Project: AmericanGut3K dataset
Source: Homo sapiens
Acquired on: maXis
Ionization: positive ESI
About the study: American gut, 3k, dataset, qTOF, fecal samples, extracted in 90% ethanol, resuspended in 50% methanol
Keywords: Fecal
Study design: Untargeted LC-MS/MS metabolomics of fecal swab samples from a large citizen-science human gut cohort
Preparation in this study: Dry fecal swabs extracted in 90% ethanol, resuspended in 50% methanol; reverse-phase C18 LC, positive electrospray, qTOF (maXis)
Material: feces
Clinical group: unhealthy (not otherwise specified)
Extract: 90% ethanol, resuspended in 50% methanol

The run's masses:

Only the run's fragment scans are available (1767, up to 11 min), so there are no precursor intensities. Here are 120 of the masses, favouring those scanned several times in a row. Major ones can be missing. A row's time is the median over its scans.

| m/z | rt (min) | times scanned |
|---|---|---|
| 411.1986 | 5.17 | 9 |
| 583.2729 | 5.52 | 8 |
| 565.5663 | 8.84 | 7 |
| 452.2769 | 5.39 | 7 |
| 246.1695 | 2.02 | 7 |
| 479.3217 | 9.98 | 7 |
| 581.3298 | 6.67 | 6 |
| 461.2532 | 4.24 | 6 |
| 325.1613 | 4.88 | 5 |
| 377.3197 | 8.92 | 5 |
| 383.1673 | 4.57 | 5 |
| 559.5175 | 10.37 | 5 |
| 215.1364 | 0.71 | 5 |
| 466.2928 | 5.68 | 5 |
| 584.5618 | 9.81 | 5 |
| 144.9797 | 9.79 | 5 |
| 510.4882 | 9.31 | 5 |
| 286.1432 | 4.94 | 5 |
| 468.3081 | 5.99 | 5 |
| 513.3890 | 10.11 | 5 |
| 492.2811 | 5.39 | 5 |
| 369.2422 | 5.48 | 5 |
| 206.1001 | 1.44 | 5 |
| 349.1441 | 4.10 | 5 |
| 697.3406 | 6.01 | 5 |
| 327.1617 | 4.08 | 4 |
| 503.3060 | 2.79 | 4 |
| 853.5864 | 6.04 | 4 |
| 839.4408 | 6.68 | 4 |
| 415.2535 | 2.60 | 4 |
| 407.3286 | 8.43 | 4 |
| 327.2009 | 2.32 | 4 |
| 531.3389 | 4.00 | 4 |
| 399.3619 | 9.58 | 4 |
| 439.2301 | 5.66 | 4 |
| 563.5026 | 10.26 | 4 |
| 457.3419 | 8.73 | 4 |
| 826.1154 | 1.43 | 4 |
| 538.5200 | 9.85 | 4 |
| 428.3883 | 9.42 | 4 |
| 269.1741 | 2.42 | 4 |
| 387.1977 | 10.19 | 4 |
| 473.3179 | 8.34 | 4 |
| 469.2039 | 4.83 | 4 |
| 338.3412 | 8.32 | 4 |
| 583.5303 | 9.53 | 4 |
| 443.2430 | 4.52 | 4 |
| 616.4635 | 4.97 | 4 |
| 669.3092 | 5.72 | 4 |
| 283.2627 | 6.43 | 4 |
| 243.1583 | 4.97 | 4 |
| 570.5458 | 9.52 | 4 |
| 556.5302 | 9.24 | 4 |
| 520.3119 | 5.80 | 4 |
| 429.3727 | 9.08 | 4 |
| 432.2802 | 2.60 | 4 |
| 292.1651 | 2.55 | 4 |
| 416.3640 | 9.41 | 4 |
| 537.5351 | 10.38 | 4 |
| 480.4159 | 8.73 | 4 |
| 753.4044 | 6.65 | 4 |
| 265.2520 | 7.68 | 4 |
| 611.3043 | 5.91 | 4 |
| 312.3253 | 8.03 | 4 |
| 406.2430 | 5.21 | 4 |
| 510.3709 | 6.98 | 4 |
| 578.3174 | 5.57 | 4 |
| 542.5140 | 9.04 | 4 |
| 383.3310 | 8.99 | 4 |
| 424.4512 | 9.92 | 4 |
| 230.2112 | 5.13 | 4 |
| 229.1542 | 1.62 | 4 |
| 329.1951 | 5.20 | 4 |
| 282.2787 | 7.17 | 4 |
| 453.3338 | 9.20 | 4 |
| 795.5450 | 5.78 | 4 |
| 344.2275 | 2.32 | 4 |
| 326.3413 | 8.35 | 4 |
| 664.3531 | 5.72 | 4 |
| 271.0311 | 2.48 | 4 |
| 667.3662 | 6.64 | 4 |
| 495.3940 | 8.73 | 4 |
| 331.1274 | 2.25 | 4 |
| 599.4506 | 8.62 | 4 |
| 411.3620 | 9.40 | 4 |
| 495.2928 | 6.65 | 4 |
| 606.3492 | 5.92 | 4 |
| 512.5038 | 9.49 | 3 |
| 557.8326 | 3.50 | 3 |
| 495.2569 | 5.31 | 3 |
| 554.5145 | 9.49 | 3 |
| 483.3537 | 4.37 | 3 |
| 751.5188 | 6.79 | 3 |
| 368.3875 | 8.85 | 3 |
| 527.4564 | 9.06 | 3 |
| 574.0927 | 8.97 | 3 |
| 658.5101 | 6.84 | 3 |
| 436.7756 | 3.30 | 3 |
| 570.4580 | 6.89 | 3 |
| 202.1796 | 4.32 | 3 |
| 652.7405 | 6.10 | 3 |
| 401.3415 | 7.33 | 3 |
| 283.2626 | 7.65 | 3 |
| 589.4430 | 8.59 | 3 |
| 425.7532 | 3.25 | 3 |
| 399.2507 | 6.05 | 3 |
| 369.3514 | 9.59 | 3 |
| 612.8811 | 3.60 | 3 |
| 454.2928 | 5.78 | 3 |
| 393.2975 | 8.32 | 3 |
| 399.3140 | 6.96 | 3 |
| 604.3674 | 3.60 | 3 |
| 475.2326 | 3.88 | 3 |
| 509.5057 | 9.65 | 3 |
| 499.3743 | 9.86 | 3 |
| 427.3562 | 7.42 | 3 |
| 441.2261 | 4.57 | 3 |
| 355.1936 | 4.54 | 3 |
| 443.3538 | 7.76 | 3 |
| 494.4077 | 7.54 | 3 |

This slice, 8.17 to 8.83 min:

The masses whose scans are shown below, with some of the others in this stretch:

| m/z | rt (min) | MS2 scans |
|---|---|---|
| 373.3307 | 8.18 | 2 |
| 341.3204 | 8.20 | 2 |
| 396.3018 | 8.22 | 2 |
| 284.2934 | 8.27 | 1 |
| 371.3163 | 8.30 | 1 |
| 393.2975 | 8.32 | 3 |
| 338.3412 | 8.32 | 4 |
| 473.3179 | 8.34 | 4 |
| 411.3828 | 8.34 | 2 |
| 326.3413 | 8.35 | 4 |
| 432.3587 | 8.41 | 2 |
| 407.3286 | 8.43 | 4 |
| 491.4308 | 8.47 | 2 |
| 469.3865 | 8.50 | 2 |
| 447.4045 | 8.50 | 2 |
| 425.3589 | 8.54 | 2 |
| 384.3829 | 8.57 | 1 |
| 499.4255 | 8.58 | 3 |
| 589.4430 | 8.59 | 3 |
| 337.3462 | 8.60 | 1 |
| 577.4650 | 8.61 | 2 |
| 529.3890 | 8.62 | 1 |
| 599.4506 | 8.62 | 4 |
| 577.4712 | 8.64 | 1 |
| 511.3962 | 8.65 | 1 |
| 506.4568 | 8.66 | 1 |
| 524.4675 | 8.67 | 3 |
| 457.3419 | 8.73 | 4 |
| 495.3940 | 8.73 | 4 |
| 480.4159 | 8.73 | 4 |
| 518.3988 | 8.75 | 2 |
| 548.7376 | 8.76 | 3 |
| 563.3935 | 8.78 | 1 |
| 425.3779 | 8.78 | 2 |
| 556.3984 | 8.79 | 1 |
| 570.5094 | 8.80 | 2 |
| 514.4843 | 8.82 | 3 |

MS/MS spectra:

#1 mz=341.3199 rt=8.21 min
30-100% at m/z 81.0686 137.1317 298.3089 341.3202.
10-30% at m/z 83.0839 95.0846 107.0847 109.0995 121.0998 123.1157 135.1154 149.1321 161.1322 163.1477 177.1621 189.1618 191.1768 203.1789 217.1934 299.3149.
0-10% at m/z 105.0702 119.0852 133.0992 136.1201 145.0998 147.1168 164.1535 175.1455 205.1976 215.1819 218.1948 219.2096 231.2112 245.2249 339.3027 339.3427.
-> Best ion formula, uncertain: C25H41+. Estimated probability 0.89.
Peak assignments:
81.0686 C6H9+
95.0846 C7H11+
105.0702 C8H9+
107.0847 C8H11+
109.0995 C8H13+
119.0852 C9H11+
121.0998 C9H13+
123.1157 C9H15+
135.1154 C10H15+
137.1317 C10H17+
145.0998 C11H13+
147.1168 C11H15+
149.1321 C11H17+
161.1322 C12H17+
163.1477 C12H19+
177.1621 C13H21+
189.1618 C14H21+
203.1789 C15H23+
217.1934 C16H25+
219.2096 C16H27+
231.2112 C17H27+
245.2249 C18H29+ (C7H12 lost)
341.3202 C25H41+ precursor

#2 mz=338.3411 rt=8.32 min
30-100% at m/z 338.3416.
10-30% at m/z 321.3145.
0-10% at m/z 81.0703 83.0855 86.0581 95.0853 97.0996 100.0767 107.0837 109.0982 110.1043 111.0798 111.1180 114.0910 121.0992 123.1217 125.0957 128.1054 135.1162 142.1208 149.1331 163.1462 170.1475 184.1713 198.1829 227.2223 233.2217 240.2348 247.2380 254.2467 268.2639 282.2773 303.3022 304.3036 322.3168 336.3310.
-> C22H44NO+; most likely C22H43NO as [M+H]+. No structure assigned. Estimated probability 0.94. Likely class: Fatty Acyls.
Peak assignments:
81.0703 C6H9+
83.0855 C6H11+
95.0853 C7H11+
97.0996 C7H13+
111.0798 C7H11O+
114.0910 C6H12NO+
125.0957 C8H13O+
128.1054 C7H14NO+
135.1162 C10H15+
142.1208 C8H16NO+
163.1462 C12H19+
198.1829 C12H24NO+
254.2467 C16H32NO+ (C6H12 lost)
268.2639 C17H34NO+ (C5H10 lost)
282.2773 C18H36NO+ (C4H8 lost)
303.3022 C22H39+ (H2O + NH3 lost)
321.3145 C22H41O+ (NH3 lost)
338.3416 C22H44NO+ precursor

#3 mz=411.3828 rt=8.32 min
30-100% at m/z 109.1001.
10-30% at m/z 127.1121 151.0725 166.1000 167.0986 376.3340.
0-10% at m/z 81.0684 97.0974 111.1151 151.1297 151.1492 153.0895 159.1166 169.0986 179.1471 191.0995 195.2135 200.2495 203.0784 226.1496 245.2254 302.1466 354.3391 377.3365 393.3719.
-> Ion formula C26H51O3+; adduct and structure open. Estimated probability 0.93.
Peak assignments:
81.0684 C6H9+
109.1001 C8H13+
111.1151 C8H15+
127.1121 C8H15O+
153.0895 C9H13O2+
159.1166 C12H15+
393.3719 C26H49O2+ (H2O lost)

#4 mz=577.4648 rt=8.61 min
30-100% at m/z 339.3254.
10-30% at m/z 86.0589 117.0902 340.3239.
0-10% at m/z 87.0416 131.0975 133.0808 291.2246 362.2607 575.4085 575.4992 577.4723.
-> Best ion formula, uncertain: C32H65O8+. This scan alone may not settle the call. Estimated probability 0.79.
Candidates for C32H64O8 [M+H]+, with the chance of each:
15% CCCCCCCCCCCCCCCCCC(=O)OCCCCOCCOCCOCCOCCOCCO
85% none of these
Peak assignments:
117.0902 C6H13O2+
339.3254 C22H43O2+

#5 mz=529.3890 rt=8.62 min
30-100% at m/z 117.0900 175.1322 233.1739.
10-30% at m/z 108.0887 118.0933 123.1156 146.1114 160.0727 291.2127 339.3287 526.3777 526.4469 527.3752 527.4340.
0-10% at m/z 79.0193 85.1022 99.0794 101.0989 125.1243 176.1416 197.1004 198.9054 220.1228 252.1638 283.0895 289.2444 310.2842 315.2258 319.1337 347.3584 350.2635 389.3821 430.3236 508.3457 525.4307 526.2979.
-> Best ion formula, uncertain: C33H53O5+. This scan alone may not settle the call. Estimated probability 0.81.
Peak assignments:
99.0794 C6H11O+
117.0900 C6H13O2+
123.1156 C9H15+
175.1322 C9H19O3+
233.1739 C12H25O4+

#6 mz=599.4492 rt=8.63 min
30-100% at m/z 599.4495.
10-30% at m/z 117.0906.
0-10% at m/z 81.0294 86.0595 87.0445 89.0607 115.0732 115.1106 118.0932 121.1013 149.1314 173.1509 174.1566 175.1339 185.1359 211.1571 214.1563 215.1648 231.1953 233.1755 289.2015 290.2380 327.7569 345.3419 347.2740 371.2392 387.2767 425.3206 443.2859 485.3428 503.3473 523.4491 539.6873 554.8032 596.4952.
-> Best ion formula, uncertain: C32H64NaO8+. This scan alone may not settle the call. Estimated probability 0.74.
Peak assignments:
87.0445 C4H7O2+
115.1106 C7H15O+
117.0906 C6H13O2+
121.1013 C9H13+
149.1314 C11H17+
231.1953 C13H27O3+
289.2015 C15H29O5+
371.2392 C18H36NaO6+
425.3206 C23H46NaO5+
485.3428 C25H50NaO7+
599.4495 C32H64NaO8+ precursor

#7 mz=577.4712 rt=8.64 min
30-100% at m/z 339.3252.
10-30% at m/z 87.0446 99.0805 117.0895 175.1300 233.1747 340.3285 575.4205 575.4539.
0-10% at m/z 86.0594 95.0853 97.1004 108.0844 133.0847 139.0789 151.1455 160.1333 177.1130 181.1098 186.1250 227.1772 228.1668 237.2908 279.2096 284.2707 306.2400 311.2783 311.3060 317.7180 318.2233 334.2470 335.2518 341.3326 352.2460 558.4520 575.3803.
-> Best ion formula, uncertain: C38H61N2O2+. This scan alone may not settle the call. Estimated probability 0.69.
Candidates for C38H60N2O2 [M+H]+, with the chance of each:
19% CC12CCC3C(CCC4CC(O)CCC43C)C1CCC2=NN=C1CCC2C3CCC4CC(O)CCC4(C)C3CCC12C
12% CC12CCC3C(CCC4CC(=NN=C5CCC6(C)C(CCC7C8CCC(O)C8(C)CCC76)C5)CCC43C)C1CCC2O
69% none of these
Peak assignments:
86.0594 C4H8NO+
87.0446 C4H7O2+
95.0853 C7H11+
97.1004 C7H13+
99.0805 C6H11O+
117.0895 C6H13O2+
160.1333 C8H18NO2+
227.1772 C17H23+
233.1747 C15H23NO+•
279.2096 C21H27+
306.2400 C19H32NO2+
311.3060 C19H39N2O+
339.3252 C22H43O2+

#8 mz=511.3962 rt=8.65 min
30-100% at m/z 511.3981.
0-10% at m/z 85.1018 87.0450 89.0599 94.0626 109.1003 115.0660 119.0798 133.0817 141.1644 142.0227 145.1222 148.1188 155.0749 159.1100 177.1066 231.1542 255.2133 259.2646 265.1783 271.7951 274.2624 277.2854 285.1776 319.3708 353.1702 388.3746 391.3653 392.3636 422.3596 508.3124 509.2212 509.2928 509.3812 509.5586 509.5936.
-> Best ion formula, uncertain: C28H56NaO6+.

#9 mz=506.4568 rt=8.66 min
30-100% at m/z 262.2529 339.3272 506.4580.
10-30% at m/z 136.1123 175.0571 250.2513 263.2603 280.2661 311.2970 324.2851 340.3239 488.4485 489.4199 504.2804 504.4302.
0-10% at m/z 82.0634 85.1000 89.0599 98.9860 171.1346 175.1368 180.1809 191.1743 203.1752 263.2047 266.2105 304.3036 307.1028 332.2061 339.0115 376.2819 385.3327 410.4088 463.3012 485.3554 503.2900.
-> Tentatively the lipid Cer 32:3;O2 (C32H59NO3, [M+H]+).

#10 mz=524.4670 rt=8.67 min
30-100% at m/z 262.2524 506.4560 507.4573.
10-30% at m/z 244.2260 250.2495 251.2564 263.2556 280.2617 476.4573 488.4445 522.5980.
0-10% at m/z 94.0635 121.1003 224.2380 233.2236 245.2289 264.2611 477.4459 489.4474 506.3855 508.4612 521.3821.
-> Tentatively the lipid Cer 32:2;O3 (C32H61NO4, [M+H]+). This scan alone may not settle the call. Estimated probability 0.62.
Peak assignments:
94.0635 C6H8N+
121.1003 C9H13+
233.2236 C17H29+
244.2260 C14H30NO2+
262.2524 C18H32N+
280.2617 C18H34NO+
488.4445 C32H58NO2+ (2 H2O lost)
506.4560 C32H60NO3+ (H2O lost)

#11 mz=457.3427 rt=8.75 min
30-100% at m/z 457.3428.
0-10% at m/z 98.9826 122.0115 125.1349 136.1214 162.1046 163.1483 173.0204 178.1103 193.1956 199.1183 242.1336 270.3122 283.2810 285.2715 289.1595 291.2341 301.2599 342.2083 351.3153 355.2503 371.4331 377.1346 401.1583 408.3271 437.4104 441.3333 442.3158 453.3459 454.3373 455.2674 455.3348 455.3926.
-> Best ion formula, uncertain: C28H45N2O3+. This scan alone may not settle the call.

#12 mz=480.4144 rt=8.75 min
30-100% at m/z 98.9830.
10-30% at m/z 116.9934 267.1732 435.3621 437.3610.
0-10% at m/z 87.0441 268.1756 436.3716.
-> C26H59NO4P+; most likely C26H55O4P as [M+NH4]+. No structure assigned. This scan alone may not settle the call. Estimated probability 0.76.
Candidates for C26H55O4P [M+NH4]+, with the chance of each:
26% didodecyl ethyl phosphate, CCCCCCCCCCCCOP(=O)(OCC)OCCCCCCCCCCCC
74% none of these
Peak assignments:
98.9830 H4O4P+

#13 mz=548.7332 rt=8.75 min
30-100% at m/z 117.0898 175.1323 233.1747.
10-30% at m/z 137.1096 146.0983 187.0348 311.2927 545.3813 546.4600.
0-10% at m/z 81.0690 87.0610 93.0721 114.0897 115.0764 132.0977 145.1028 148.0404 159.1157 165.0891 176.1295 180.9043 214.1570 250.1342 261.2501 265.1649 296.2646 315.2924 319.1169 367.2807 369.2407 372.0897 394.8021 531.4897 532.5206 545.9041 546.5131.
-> By mass alone: 159.1157 C12H15+, 81.0690 C6H9+.

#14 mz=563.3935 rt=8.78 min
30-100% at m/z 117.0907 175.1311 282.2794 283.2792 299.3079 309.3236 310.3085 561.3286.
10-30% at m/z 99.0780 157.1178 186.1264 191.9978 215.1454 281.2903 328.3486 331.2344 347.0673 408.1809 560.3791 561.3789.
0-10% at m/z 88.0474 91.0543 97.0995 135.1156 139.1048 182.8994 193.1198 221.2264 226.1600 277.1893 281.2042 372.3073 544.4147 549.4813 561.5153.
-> Best ion formula, uncertain: C33H55O7+. This scan alone may not settle the call. Some main peaks are unassigned, so the spectrum may be mixed.

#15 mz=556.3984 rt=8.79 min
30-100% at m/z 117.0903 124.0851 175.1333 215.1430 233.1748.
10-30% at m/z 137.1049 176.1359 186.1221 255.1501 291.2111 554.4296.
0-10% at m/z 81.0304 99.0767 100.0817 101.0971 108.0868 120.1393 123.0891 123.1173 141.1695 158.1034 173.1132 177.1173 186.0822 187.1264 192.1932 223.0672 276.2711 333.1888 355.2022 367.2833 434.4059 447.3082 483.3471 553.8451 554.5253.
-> Best ion formula, uncertain: C34H54NO5+. This scan alone may not settle the call. Estimated probability 0.79.
Peak assignments:
117.0903 C6H13O2+
123.1173 C9H15+
175.1333 C9H19O3+
215.1430 C15H19O+
233.1748 C12H25O4+
291.2111 C22H27+
367.2833 C22H39O4+
447.3082 C27H43O5+

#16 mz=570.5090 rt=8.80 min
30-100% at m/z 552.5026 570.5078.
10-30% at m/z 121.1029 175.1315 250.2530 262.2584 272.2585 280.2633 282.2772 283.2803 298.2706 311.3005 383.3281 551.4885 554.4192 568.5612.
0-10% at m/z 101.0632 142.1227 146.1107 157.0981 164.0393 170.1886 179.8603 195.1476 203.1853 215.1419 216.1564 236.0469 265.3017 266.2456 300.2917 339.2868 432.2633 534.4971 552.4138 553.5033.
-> Best ion formula, uncertain: C34H68NO5+.

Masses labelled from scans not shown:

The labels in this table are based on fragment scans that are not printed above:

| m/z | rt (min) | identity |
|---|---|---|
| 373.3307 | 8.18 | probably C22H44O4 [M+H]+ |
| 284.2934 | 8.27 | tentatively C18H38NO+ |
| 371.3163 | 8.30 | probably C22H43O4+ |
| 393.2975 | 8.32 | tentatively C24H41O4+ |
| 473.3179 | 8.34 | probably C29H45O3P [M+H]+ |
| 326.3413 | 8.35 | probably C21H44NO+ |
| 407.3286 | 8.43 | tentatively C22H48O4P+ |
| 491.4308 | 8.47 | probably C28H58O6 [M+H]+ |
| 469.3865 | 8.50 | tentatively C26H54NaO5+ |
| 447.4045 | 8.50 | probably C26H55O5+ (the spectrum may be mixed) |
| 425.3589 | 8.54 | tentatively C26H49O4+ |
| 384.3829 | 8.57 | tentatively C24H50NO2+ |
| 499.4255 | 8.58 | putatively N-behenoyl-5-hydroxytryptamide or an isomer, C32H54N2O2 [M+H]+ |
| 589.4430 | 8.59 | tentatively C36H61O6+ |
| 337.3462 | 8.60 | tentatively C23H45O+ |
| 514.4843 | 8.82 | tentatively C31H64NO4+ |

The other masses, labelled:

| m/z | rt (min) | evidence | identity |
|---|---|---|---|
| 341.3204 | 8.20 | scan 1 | tentatively C25H41+ |
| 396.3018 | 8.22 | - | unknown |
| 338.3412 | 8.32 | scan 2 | probably C22H43NO [M+H]+ |
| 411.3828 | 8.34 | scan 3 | C26H51O3+ |
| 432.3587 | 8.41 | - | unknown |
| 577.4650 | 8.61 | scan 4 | tentatively C32H65O8+ |
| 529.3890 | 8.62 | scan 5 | tentatively C33H53O5+ |
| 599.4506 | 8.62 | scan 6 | tentatively C32H64NaO8+ |
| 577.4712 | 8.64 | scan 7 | tentatively C38H61N2O2+ |
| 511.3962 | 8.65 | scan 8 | tentatively C28H56NaO6+ |
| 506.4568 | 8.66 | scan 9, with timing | tentatively Cer 32:3;O2, C32H59NO3 [M+H]+, though it may just be [M+H-H2O]+ of the molecule that gives 524.4675 (tentatively Cer 32:2;O3) |
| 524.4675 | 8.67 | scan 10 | tentatively Cer 32:2;O3, C32H61NO4 [M+H]+ |
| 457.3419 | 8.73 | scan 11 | tentatively C28H45N2O3+ |
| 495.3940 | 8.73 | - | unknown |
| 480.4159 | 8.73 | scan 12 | probably C26H55O4P [M+NH4]+ |
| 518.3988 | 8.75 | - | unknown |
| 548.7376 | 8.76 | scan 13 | unknown |
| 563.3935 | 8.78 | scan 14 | tentatively C33H55O7+ (the spectrum may be mixed) |
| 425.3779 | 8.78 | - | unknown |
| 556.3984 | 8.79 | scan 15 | tentatively C34H54NO5+ |
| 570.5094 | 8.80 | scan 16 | tentatively C34H68NO5+ |